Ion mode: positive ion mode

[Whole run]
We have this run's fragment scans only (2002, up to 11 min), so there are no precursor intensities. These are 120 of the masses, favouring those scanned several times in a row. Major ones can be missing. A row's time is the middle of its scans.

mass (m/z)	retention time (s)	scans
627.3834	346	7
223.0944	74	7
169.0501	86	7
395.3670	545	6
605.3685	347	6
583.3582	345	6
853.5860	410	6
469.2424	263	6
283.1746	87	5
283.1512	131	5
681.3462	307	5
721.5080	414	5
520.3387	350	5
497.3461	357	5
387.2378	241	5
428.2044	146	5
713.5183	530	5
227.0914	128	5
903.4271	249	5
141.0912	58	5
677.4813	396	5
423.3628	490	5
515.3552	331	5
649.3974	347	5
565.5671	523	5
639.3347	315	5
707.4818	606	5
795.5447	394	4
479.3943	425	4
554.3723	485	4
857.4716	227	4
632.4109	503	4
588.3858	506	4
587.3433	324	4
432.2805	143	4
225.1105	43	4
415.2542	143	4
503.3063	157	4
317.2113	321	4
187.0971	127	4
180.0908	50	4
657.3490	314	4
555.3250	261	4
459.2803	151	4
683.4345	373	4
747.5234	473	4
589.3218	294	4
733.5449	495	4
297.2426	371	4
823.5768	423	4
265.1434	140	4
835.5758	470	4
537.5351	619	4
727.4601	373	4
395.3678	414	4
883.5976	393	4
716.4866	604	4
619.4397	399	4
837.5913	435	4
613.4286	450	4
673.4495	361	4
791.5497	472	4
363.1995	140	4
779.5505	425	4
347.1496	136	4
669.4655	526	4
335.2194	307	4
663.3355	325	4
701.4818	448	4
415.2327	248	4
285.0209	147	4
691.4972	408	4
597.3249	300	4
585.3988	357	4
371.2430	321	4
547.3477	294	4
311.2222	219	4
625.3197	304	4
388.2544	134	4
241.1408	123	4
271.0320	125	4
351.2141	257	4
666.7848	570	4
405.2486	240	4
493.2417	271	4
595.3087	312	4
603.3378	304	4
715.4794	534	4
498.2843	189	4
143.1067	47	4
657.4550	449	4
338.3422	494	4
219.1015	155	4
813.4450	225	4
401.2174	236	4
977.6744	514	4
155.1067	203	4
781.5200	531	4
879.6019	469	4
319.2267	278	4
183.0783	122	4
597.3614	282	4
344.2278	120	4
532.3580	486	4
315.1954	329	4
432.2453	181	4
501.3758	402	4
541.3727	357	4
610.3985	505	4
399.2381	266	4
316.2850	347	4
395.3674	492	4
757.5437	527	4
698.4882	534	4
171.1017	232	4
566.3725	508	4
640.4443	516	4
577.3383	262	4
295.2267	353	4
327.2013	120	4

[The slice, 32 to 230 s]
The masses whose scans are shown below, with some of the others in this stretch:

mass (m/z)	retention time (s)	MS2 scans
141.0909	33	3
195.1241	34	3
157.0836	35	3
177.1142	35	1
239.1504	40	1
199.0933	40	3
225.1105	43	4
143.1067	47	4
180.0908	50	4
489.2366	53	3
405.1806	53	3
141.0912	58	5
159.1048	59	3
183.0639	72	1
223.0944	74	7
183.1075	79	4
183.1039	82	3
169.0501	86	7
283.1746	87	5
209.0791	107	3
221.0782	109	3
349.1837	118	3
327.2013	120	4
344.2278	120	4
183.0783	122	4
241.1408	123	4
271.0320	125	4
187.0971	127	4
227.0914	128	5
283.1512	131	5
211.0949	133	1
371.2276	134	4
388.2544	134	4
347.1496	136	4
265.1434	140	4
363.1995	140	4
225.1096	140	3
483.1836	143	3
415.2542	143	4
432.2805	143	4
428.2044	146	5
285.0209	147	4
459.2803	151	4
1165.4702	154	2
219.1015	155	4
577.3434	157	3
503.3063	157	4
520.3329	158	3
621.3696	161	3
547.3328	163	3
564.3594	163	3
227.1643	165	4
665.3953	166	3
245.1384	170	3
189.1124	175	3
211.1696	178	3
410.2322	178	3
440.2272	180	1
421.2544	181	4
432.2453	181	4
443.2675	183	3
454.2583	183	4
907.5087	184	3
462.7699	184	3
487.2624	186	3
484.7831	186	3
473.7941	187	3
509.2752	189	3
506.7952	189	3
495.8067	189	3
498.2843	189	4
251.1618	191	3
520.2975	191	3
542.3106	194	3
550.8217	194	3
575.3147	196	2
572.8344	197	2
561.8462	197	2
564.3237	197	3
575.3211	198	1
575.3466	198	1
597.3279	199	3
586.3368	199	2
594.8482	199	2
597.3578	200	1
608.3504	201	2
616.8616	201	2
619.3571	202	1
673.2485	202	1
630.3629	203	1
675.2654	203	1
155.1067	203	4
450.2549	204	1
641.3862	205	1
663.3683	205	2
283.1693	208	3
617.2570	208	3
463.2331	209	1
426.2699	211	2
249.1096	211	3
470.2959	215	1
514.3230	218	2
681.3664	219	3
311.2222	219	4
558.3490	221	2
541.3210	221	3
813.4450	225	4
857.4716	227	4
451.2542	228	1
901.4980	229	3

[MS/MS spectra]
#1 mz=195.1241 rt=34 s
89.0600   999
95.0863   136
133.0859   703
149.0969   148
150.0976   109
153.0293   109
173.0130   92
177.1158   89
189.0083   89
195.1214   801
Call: Low-mass fragments fit 133.0859 C6H13O3+, 89.0600 C4H9O2+. Commonly read as 133.0859 (polyethylene glycol unit), 89.0600 (polyethylene glycol unit), though other structures fit.

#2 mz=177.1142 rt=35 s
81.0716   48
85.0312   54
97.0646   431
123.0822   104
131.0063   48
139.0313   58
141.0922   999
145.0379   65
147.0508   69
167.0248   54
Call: Precursor loses 2 H2O to 141.0922, 3 H2O to 123.0822.

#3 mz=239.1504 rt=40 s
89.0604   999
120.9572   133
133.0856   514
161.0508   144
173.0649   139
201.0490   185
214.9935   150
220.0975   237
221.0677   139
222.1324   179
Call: Low-mass fragments fit 133.0856 C6H13O3+. Commonly read as 133.0856 (polyethylene glycol unit), though other structures fit.

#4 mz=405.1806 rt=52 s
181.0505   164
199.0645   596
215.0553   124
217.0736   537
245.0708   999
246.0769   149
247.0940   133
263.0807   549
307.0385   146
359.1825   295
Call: Tentative composition C24H25N2O4+. Estimated probability 0.59.
Annotated peaks: m/z 217.0736 C12H11NO3+•; m/z 245.0708 C16H9N2O+; m/z 263.0807 C16H11N2O2+

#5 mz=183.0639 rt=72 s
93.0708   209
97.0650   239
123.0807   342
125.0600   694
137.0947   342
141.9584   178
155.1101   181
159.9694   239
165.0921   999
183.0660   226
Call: Low-mass fragments fit 125.0600 C7H9O2+, 123.0807 C8H11O+, 97.0650 C6H9O+.

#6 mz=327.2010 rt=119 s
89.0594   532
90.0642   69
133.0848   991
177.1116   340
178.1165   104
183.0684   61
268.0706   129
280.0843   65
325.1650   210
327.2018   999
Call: heptaethylene glycol, OCCOCCOCCOCCOCCOCCOCCO; C14H30O8, [M+H]+. No standard was run. Estimated probability 1.00.
Annotated peaks: m/z 89.0594 C4H9O2+ from *CCOCCO; m/z 133.0848 C6H13O3+ from *CCOCCOCCO; m/z 177.1116 C8H17O4+ from *CCOCCOCCOCCO; m/z 327.2018 C14H31O8+ precursor
Candidates for C14H30O8 [M+H]+, with the chance of each: heptaethylene glycol, OCCOCCOCCOCCOCCOCCOCCO (100%); something else (0%)

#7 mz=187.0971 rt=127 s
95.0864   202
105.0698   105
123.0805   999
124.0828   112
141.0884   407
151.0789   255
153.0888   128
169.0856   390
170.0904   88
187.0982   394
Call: C9H15O4+; most likely C9H14O4 as [M+H]+. No structure assigned. Estimated probability 0.94.
Annotated peaks: m/z 105.0698 C8H9+; m/z 123.0805 C8H11O+; m/z 169.0856 C9H13O3+; m/z 187.0982 C9H15O4+ precursor
Candidates for C9H14O4 [M+H]+, with the chance of each: 3-(7-oxooxepan-2-yl)propanoic acid, O=C(O)CCC1CCCCC(=O)O1 (6%); something else (94%)

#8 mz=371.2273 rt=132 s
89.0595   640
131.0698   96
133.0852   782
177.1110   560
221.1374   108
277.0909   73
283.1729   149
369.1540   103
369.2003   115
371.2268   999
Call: Composition C16H35O9+; not identified further. Estimated probability 0.99.
Annotated peaks: m/z 89.0595 C4H9O2+; m/z 131.0698 C6H11O3+; m/z 133.0852 C6H13O3+; m/z 177.1110 C8H17O4+; m/z 221.1374 C10H21O5+; m/z 371.2268 C16H35O9+ precursor

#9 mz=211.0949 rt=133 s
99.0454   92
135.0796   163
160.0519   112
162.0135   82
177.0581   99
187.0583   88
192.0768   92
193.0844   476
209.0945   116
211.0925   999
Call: Precursor loses H2O to 193.0844.

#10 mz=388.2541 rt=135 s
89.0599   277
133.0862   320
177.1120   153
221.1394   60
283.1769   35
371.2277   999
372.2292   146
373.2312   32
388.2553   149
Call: Octaethylene glycol, OCCOCCOCCOCCOCCOCCOCCOCCO; C16H34O9, [M+NH4]+. No standard was run. Estimated probability 0.90.
Annotated peaks: m/z 89.0599 C4H9O2+ from *CCOCCO; m/z 133.0862 C6H13O3+ from *CCOCCOCCO; m/z 177.1120 C8H17O4+ from *CCOCCOCCOCCO; m/z 371.2277 C16H35O9+; m/z 388.2553 C16H38NO9+ precursor
Candidates for C16H34O9 [M+NH4]+, with the chance of each: Octaethylene glycol, OCCOCCOCCOCCOCCOCCOCCOCCO (90%); something else (10%)

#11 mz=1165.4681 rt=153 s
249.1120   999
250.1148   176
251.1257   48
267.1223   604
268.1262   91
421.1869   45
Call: Composition C56H77O26+; not identified further. Estimated probability 1.00.
Annotated peaks: m/z 249.1120 C14H17O4+; m/z 267.1223 C14H19O5+; m/z 421.1869 C22H29O8+

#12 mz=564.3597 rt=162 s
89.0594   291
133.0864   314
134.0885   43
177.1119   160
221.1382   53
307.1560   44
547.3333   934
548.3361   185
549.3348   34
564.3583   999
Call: Level 3: C24H50O13 | [M+NH4]+ | dodecaethylene glycol or isomer | OCCOCCOCCOCCOCCOCCOCCOCCOCCOCCOCCOCCO.
Annotated peaks: m/z 89.0594 C4H9O2+; m/z 133.0864 C6H13O3+; m/z 177.1119 C8H17O4+; m/z 221.1382 C10H21O5+; m/z 547.3333 C24H51O13+; m/z 564.3583 C24H54NO13+ precursor

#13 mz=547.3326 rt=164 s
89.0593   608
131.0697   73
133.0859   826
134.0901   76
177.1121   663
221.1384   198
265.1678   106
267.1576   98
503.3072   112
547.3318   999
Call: Comes out with scan 12, and together they fit one molecule, C24H50O13, as [M+NH4]+ there and [M+H]+ here. The ion is then C24H51O13+.
Annotated peaks: m/z 89.0593 C4H9O2+; m/z 131.0697 C6H11O3+; m/z 133.0859 C6H13O3+; m/z 177.1121 C8H17O4+; m/z 221.1384 C10H21O5+; m/z 267.1576 C15H23O4+; m/z 503.3072 C22H47O12+; m/z 547.3318 C24H51O13+ precursor

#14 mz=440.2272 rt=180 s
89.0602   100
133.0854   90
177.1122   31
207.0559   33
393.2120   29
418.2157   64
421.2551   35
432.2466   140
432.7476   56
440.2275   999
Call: Tentative composition C22H34NO8+. A better scan would help confirm this.

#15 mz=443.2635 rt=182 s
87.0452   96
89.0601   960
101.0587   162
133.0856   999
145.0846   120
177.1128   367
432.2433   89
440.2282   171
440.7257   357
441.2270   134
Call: Low-mass fragments fit 133.0856 C6H13O3+, 89.0601 C4H9O2+. Commonly read as 133.0856 (polyethylene glycol unit), 89.0601 (polyethylene glycol unit), though other structures fit.

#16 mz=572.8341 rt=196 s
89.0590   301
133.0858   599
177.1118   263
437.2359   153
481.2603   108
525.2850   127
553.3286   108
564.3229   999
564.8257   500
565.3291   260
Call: Low-mass fragments fit 133.0858 C6H13O3+, 89.0590 C4H9O2+. Commonly read as 133.0858 (polyethylene glycol unit), 89.0590 (polyethylene glycol unit), though other structures fit.

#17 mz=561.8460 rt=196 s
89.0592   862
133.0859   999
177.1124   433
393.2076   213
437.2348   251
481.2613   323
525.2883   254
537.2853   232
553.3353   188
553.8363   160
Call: Low-mass fragments fit 133.0859 C6H13O3+, 89.0592 C4H9O2+. Commonly read as 133.0859 (polyethylene glycol unit), 89.0592 (polyethylene glycol unit), though other structures fit.

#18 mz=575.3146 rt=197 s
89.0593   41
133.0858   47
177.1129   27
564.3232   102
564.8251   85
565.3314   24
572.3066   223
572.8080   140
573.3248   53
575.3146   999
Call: Low-mass fragments fit 133.0858 C6H13O3+, 89.0593 C4H9O2+. Commonly read as 133.0858 (polyethylene glycol unit), 89.0593 (polyethylene glycol unit), though other structures fit.

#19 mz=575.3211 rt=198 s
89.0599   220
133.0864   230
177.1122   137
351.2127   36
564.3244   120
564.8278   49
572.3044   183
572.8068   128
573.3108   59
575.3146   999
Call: Low-mass fragments fit 133.0864 C6H13O3+, 89.0599 C4H9O2+. Commonly read as 133.0864 (polyethylene glycol unit), 89.0599 (polyethylene glycol unit), though other structures fit.

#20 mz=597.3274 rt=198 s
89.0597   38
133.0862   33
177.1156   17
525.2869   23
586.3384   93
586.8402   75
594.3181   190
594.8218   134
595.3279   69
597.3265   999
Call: Low-mass fragments fit 133.0862 C6H13O3+, 89.0597 C4H9O2+. Commonly read as 133.0862 (polyethylene glycol unit), 89.0597 (polyethylene glycol unit), though other structures fit.

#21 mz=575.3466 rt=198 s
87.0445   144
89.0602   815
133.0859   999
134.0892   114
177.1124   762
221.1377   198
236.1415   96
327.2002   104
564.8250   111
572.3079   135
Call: Low-mass fragments fit 133.0859 C6H13O3+, 89.0602 C4H9O2+, 87.0445 C4H7O2+. Commonly read as 133.0859 (polyethylene glycol unit), 89.0602 (polyethylene glycol unit), though other structures fit.

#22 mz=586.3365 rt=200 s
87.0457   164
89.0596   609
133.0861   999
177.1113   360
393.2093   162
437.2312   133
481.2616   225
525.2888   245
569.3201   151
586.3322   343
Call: Low-mass fragments fit 133.0861 C6H13O3+, 89.0596 C4H9O2+. Commonly read as 133.0861 (polyethylene glycol unit), 89.0596 (polyethylene glycol unit), though other structures fit.

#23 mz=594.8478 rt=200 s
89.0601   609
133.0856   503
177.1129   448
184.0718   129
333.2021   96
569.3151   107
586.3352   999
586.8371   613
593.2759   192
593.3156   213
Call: Low-mass fragments fit 133.0856 C6H13O3+, 89.0601 C4H9O2+. Commonly read as 133.0856 (polyethylene glycol unit), 89.0601 (polyethylene glycol unit), though other structures fit.

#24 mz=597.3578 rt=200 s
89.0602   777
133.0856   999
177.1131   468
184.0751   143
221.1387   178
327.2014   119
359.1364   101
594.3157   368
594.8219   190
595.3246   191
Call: Low-mass fragments fit 133.0856 C6H13O3+, 89.0602 C4H9O2+. Commonly read as 133.0856 (polyethylene glycol unit), 89.0602 (polyethylene glycol unit), though other structures fit.

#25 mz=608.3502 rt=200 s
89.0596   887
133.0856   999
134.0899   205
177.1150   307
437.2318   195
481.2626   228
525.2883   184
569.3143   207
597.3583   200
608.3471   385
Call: Low-mass fragments fit 133.0856 C6H13O3+, 89.0596 C4H9O2+. Commonly read as 133.0856 (polyethylene glycol unit), 89.0596 (polyethylene glycol unit), though other structures fit.

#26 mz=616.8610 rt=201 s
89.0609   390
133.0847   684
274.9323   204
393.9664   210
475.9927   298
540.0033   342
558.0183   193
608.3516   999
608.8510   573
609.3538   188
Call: Reads as inorganic or metal-containing ion. A better scan would help confirm this. Estimated probability 0.78.

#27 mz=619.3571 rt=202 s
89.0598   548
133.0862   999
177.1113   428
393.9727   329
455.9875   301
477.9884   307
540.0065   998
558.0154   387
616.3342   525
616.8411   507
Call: Low-mass fragments fit 133.0862 C6H13O3+, 89.0598 C4H9O2+. Commonly read as 133.0862 (polyethylene glycol unit), 89.0598 (polyethylene glycol unit), though other structures fit.

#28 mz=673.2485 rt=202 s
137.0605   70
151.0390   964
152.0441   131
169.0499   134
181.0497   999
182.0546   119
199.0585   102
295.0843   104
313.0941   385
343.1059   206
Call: C34H41O14+; most likely C34H40O14 as [M+H]+. No structure assigned. A better scan would help confirm this. Estimated probability 0.82.
Annotated peaks: m/z 151.0390 C8H7O3+; m/z 169.0499 C8H9O4+; m/z 181.0497 C9H9O4+

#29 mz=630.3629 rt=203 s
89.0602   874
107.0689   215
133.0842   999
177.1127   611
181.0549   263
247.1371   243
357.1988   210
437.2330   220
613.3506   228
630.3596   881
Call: Low-mass fragments fit 89.0602 C4H9O2+. Commonly read as 89.0602 (polyethylene glycol unit), though other structures fit.

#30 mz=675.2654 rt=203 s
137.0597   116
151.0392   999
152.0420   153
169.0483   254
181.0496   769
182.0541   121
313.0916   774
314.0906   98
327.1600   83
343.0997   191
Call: [M+H]+ of C34H42O14; a weak lead is COc1cc(CC(CO)C(CO)Cc2ccc(OC3OC(COC(=O)c4ccc(O)c(OC)c4)C(O)C(O)C3O)c(OC)c2)ccc1O or something close to it. Estimated probability 0.57.
Annotated peaks: m/z 137.0597 C8H9O2+; m/z 151.0392 C8H7O3+; m/z 169.0483 C8H9O4+; m/z 181.0496 C9H9O4+; m/z 313.0916 C14H17O8+; m/z 327.1600 C20H23O4+

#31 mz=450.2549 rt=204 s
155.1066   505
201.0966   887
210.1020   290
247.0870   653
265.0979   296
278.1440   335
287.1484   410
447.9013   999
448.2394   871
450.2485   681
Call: Low-mass fragments fit 155.1066 C9H15O2+.

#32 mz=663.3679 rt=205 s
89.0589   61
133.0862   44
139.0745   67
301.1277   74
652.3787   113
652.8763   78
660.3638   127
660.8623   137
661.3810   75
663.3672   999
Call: Tentative composition C34H56NaO11+. This ion alone may not settle the call.

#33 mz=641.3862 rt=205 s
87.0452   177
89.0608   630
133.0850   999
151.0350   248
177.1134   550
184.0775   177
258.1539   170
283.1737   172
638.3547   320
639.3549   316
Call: Tentative composition C34H57O11+. A better scan would help confirm this.

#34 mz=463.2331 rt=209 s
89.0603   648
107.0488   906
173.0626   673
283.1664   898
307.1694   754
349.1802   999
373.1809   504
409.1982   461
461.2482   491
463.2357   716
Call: Low-mass fragments fit 107.0488 C7H7O+.

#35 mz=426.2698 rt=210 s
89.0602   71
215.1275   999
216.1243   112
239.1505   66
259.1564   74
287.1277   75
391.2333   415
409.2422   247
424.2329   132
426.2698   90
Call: C19H40NO9+; most likely C19H36O9 as [M+NH4]+. No structure assigned. Estimated probability 0.93.
Annotated peaks: m/z 89.0602 C4H9O2+; m/z 215.1275 C11H19O4+; m/z 391.2333 C19H35O8+; m/z 409.2422 C19H37O9+; m/z 426.2698 C19H40NO9+ precursor
Candidates for C19H36O9 [M+NH4]+, with the chance of each: O=C(O)CCCCCCCC(=O)OCCOCCOCCOCCOCCO (in silico) (19%); something else (81%)

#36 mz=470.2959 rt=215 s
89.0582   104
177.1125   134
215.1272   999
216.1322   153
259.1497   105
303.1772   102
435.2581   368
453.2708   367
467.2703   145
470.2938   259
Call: C21H44NO10+; most likely C21H40O10 as [M+NH4]+. No structure assigned. Estimated probability 0.91.
Annotated peaks: m/z 177.1125 C8H17O4+; m/z 215.1272 C11H19O4+; m/z 435.2581 C21H39O9+; m/z 470.2938 C21H44NO10+ precursor
Candidates for C21H40O10 [M+NH4]+, with the chance of each: O=C(O)CCCCCCCC(=O)OCCOCCOCCOCCOCCOCCO (in silico) (17%); something else (83%)

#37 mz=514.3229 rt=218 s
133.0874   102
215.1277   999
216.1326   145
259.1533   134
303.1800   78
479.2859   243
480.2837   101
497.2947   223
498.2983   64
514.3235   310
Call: C23H48NO11+; most likely C23H44O11 as [M+NH4]+. No structure assigned. Estimated probability 0.91.
Annotated peaks: m/z 215.1277 C11H19O4+; m/z 259.1533 C13H23O5+; m/z 479.2859 C23H43O10+; m/z 497.2947 C23H45O11+
Candidates for C23H44O11 [M+NH4]+, with the chance of each: O=C(O)CCCCCCCC(=O)OCCOCCOCCOCCOCCOCCOCCO (in silico) (20%); something else (80%)

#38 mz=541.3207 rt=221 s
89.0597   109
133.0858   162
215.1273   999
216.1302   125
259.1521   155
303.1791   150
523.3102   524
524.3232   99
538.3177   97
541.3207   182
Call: C25H49O12+; most likely C25H48O12 as [M+H]+. No structure assigned. Estimated probability 0.92.
Annotated peaks: m/z 89.0597 C4H9O2+; m/z 133.0858 C6H13O3+; m/z 215.1273 C11H19O4+; m/z 303.1791 C15H27O6+; m/z 523.3102 C25H47O11+; m/z 541.3207 C25H49O12+ precursor
Candidates for C25H48O12 [M+H]+, with the chance of each: O=C(O)CCCCCCCC(=O)OCCOCCOCCOCCOCCOCCOCCOCCO (in silico) (19%); something else (81%)

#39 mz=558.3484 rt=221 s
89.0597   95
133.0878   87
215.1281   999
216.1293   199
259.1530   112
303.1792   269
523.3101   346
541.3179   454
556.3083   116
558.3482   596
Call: Elutes with scan 38, and together they fit one molecule, C25H48O12, as [M+H]+ there and [M+NH4]+ here. So this ion is probably C25H52NO12+.
Annotated peaks: m/z 89.0597 C4H9O2+; m/z 215.1281 C11H19O4+; m/z 259.1530 C13H23O5+; m/z 303.1792 C15H27O6+; m/z 523.3101 C25H47O11+; m/z 558.3482 C25H52NO12+ precursor
Candidates for C25H48O12 [M+NH4]+, with the chance of each: O=C(O)CCCCCCCC(=O)OCCOCCOCCOCCOCCOCCOCCOCCO (in silico) (15%); O=C(CCCCCCCC(=O)OCCOCCOCCOCCO)OCCOCCOCCOCCO (in silico) (6%); something else (79%)

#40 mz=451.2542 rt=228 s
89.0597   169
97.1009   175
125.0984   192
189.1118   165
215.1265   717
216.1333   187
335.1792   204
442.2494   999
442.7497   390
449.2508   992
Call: Low-mass fragments fit 97.1009 C7H13+, 89.0597 C4H9O2+. Commonly read as 89.0597 (polyethylene glycol unit), though other structures fit.

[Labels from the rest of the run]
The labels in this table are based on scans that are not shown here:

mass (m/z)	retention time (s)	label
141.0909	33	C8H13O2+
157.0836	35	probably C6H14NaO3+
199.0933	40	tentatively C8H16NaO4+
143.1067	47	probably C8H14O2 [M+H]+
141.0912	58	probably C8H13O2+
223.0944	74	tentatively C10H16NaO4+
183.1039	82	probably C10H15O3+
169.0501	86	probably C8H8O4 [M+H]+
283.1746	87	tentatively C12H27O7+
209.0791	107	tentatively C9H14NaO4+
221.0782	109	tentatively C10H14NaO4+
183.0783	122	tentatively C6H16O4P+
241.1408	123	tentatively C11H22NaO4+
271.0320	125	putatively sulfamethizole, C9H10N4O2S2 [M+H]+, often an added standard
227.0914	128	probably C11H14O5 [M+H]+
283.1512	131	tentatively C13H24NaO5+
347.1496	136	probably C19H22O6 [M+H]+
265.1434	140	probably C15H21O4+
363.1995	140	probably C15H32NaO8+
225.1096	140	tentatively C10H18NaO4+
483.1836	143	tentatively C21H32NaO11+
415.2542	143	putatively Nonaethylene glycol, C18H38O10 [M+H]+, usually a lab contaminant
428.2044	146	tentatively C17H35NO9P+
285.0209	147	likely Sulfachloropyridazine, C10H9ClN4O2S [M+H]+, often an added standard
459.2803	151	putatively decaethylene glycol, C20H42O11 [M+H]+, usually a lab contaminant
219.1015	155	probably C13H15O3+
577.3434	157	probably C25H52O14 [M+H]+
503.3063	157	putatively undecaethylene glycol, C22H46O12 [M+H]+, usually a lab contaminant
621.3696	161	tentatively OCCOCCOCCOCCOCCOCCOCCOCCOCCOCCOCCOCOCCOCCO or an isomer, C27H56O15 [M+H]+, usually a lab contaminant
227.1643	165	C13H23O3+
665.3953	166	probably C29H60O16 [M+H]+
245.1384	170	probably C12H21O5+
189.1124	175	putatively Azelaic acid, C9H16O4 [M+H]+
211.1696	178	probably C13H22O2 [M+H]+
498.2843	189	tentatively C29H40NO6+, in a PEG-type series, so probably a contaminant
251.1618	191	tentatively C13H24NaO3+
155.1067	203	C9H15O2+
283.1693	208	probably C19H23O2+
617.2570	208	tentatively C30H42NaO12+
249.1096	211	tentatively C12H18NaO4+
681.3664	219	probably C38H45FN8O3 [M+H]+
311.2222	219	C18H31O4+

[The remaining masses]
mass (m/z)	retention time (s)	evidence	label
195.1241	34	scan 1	unknown
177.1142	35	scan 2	unknown
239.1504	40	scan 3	unknown
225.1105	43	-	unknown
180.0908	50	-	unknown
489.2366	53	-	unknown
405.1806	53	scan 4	tentatively C24H25N2O4+
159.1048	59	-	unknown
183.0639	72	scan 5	unknown
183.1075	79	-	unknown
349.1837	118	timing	probably [M+Na]+ of the molecule that gives 327.2013 (heptaethylene glycol), usually a lab contaminant
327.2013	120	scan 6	heptaethylene glycol, C14H30O8 [M+H]+, usually a lab contaminant
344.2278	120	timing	probably [M+NH4]+ of the molecule that gives 327.2013 (heptaethylene glycol), usually a lab contaminant
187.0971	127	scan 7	probably C9H14O4 [M+H]+
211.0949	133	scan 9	unknown
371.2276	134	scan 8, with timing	probably [M+H]+ of the molecule that gives 388.2544 (Octaethylene glycol), usually a lab contaminant
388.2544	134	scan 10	Octaethylene glycol, C16H34O9 [M+NH4]+, usually a lab contaminant
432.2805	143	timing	probably [M+NH4]+ of the molecule that gives 415.2542 (putatively Nonaethylene glycol), usually a lab contaminant
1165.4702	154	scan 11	C56H77O26+
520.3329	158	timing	probably [M+NH4]+ of the molecule that gives 503.3063 (putatively undecaethylene glycol), usually a lab contaminant
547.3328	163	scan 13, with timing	probably [M+H]+ of the molecule that gives 564.3594 (tentatively dodecaethylene glycol or an isomer), usually a lab contaminant
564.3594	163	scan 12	tentatively dodecaethylene glycol or an isomer, C24H50O13 [M+NH4]+, usually a lab contaminant
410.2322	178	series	likely an ethoxylated polymer, one of a series 44.026 Da apart in neutral mass
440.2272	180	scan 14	tentatively C22H34NO8+
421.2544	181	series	likely an ethoxylated polymer, one of a series 44.026 Da apart in neutral mass
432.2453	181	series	likely an ethoxylated polymer, one of a series 44.026 Da apart in neutral mass
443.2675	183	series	likely an ethoxylated polymer, one of a series 44.026 Da apart in neutral mass
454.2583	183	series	likely an ethoxylated polymer, one of a series 44.026 Da apart in neutral mass
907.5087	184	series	likely an ethoxylated polymer, one of a series 44.026 Da apart in neutral mass
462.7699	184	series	likely an ethoxylated polymer, one of a series 44.026 Da apart in neutral mass
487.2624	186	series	likely an ethoxylated polymer, one of a series 44.026 Da apart in neutral mass
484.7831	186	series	likely an ethoxylated polymer, one of a series 44.026 Da apart in neutral mass
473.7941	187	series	likely an ethoxylated polymer, one of a series 44.026 Da apart in neutral mass
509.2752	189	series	likely an ethoxylated polymer, one of a series 44.026 Da apart in neutral mass
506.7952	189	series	likely an ethoxylated polymer, one of a series 44.026 Da apart in neutral mass
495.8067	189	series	likely an ethoxylated polymer, one of a series 44.026 Da apart in neutral mass
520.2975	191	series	likely an ethoxylated polymer, one of a series 44.026 Da apart in neutral mass
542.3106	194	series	likely an ethoxylated polymer, one of a series 44.026 Da apart in neutral mass
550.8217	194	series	likely an ethoxylated polymer, one of a series 44.026 Da apart in neutral mass
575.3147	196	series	likely an ethoxylated polymer, one of a series 44.026 Da apart in neutral mass
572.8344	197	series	likely an ethoxylated polymer, one of a series 44.026 Da apart in neutral mass
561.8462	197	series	likely an ethoxylated polymer, one of a series 44.026 Da apart in neutral mass
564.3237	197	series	likely an ethoxylated polymer, one of a series 44.026 Da apart in neutral mass
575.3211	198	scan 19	unknown
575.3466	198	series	likely an ethoxylated polymer, one of a series 44.026 Da apart in neutral mass
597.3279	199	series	likely an ethoxylated polymer, one of a series 44.026 Da apart in neutral mass
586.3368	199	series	likely an ethoxylated polymer, one of a series 44.026 Da apart in neutral mass
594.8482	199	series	likely an ethoxylated polymer, one of a series 44.026 Da apart in neutral mass
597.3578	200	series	likely an ethoxylated polymer, one of a series 44.026 Da apart in neutral mass
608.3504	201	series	likely an ethoxylated polymer, one of a series 44.026 Da apart in neutral mass
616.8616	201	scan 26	probably an inorganic or metal-containing ion, in a PEG-type series, so probably a contaminant
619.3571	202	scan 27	unknown
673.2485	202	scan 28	probably C34H40O14 [M+H]+
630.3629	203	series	likely an ethoxylated polymer, one of a series 44.026 Da apart in neutral mass
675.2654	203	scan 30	tentatively COc1cc(CC(CO)C(CO)Cc2ccc(OC3OC(COC(=O)c4ccc(O)c(OC)c4)C(O)C(O)C3O)c(OC)c2)ccc1O or an isomer, C34H42O14 [M+H]+
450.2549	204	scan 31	unknown
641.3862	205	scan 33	tentatively C34H57O11+
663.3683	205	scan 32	tentatively C34H56NaO11+, in a PEG-type series, so probably a contaminant
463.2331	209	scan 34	unknown
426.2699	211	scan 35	probably C19H36O9 [M+NH4]+, in a PEG-type series, so probably a contaminant
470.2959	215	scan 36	probably C21H40O10 [M+NH4]+, in a PEG-type series, so probably a contaminant
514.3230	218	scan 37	probably C23H44O11 [M+NH4]+, in a PEG-type series, so probably a contaminant
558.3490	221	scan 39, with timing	probably [M+NH4]+ of the molecule that gives 541.3210 (C25H48O12), in a PEG-type series, so probably a contaminant
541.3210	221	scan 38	probably C25H48O12 [M+H]+, in a PEG-type series, so probably a contaminant
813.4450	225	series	likely an ethoxylated polymer, one of a series 44.026 Da apart in neutral mass
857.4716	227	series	likely an ethoxylated polymer, one of a series 44.026 Da apart in neutral mass
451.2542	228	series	likely an ethoxylated polymer, one of a series 44.026 Da apart in neutral mass
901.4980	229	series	likely an ethoxylated polymer, one of a series 44.026 Da apart in neutral mass

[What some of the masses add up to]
- At 120 s, 3 masses probably come from one molecule, heptaethylene glycol (C14H30O8), usually a lab contaminant: 327.2013 [M+H]+, 349.1837 [M+Na]+ and 344.2278 [M+NH4]+.
- At 134 s, 2 masses probably come from one molecule, Octaethylene glycol (C16H34O9), usually a lab contaminant: 388.2544 [M+NH4]+ and 371.2276 [M+H]+.
- At 143 s, 2 masses probably come from one molecule, putatively Nonaethylene glycol (C18H38O10), usually a lab contaminant: 415.2542 [M+H]+ and 432.2805 [M+NH4]+.
- At 157 s, 2 masses probably come from one molecule, putatively undecaethylene glycol (C22H46O12), usually a lab contaminant: 503.3063 [M+H]+ and 520.3329 [M+NH4]+.
- At 163 s, 2 masses probably come from one molecule, tentatively dodecaethylene glycol or an isomer (C24H50O13), usually a lab contaminant: 564.3594 [M+NH4]+ and 547.3328 [M+H]+.
- At 221 s, 2 masses probably come from one molecule, C25H48O12, in a PEG-type series, so probably a contaminant: 541.3210 [M+H]+ and 558.3490 [M+NH4]+.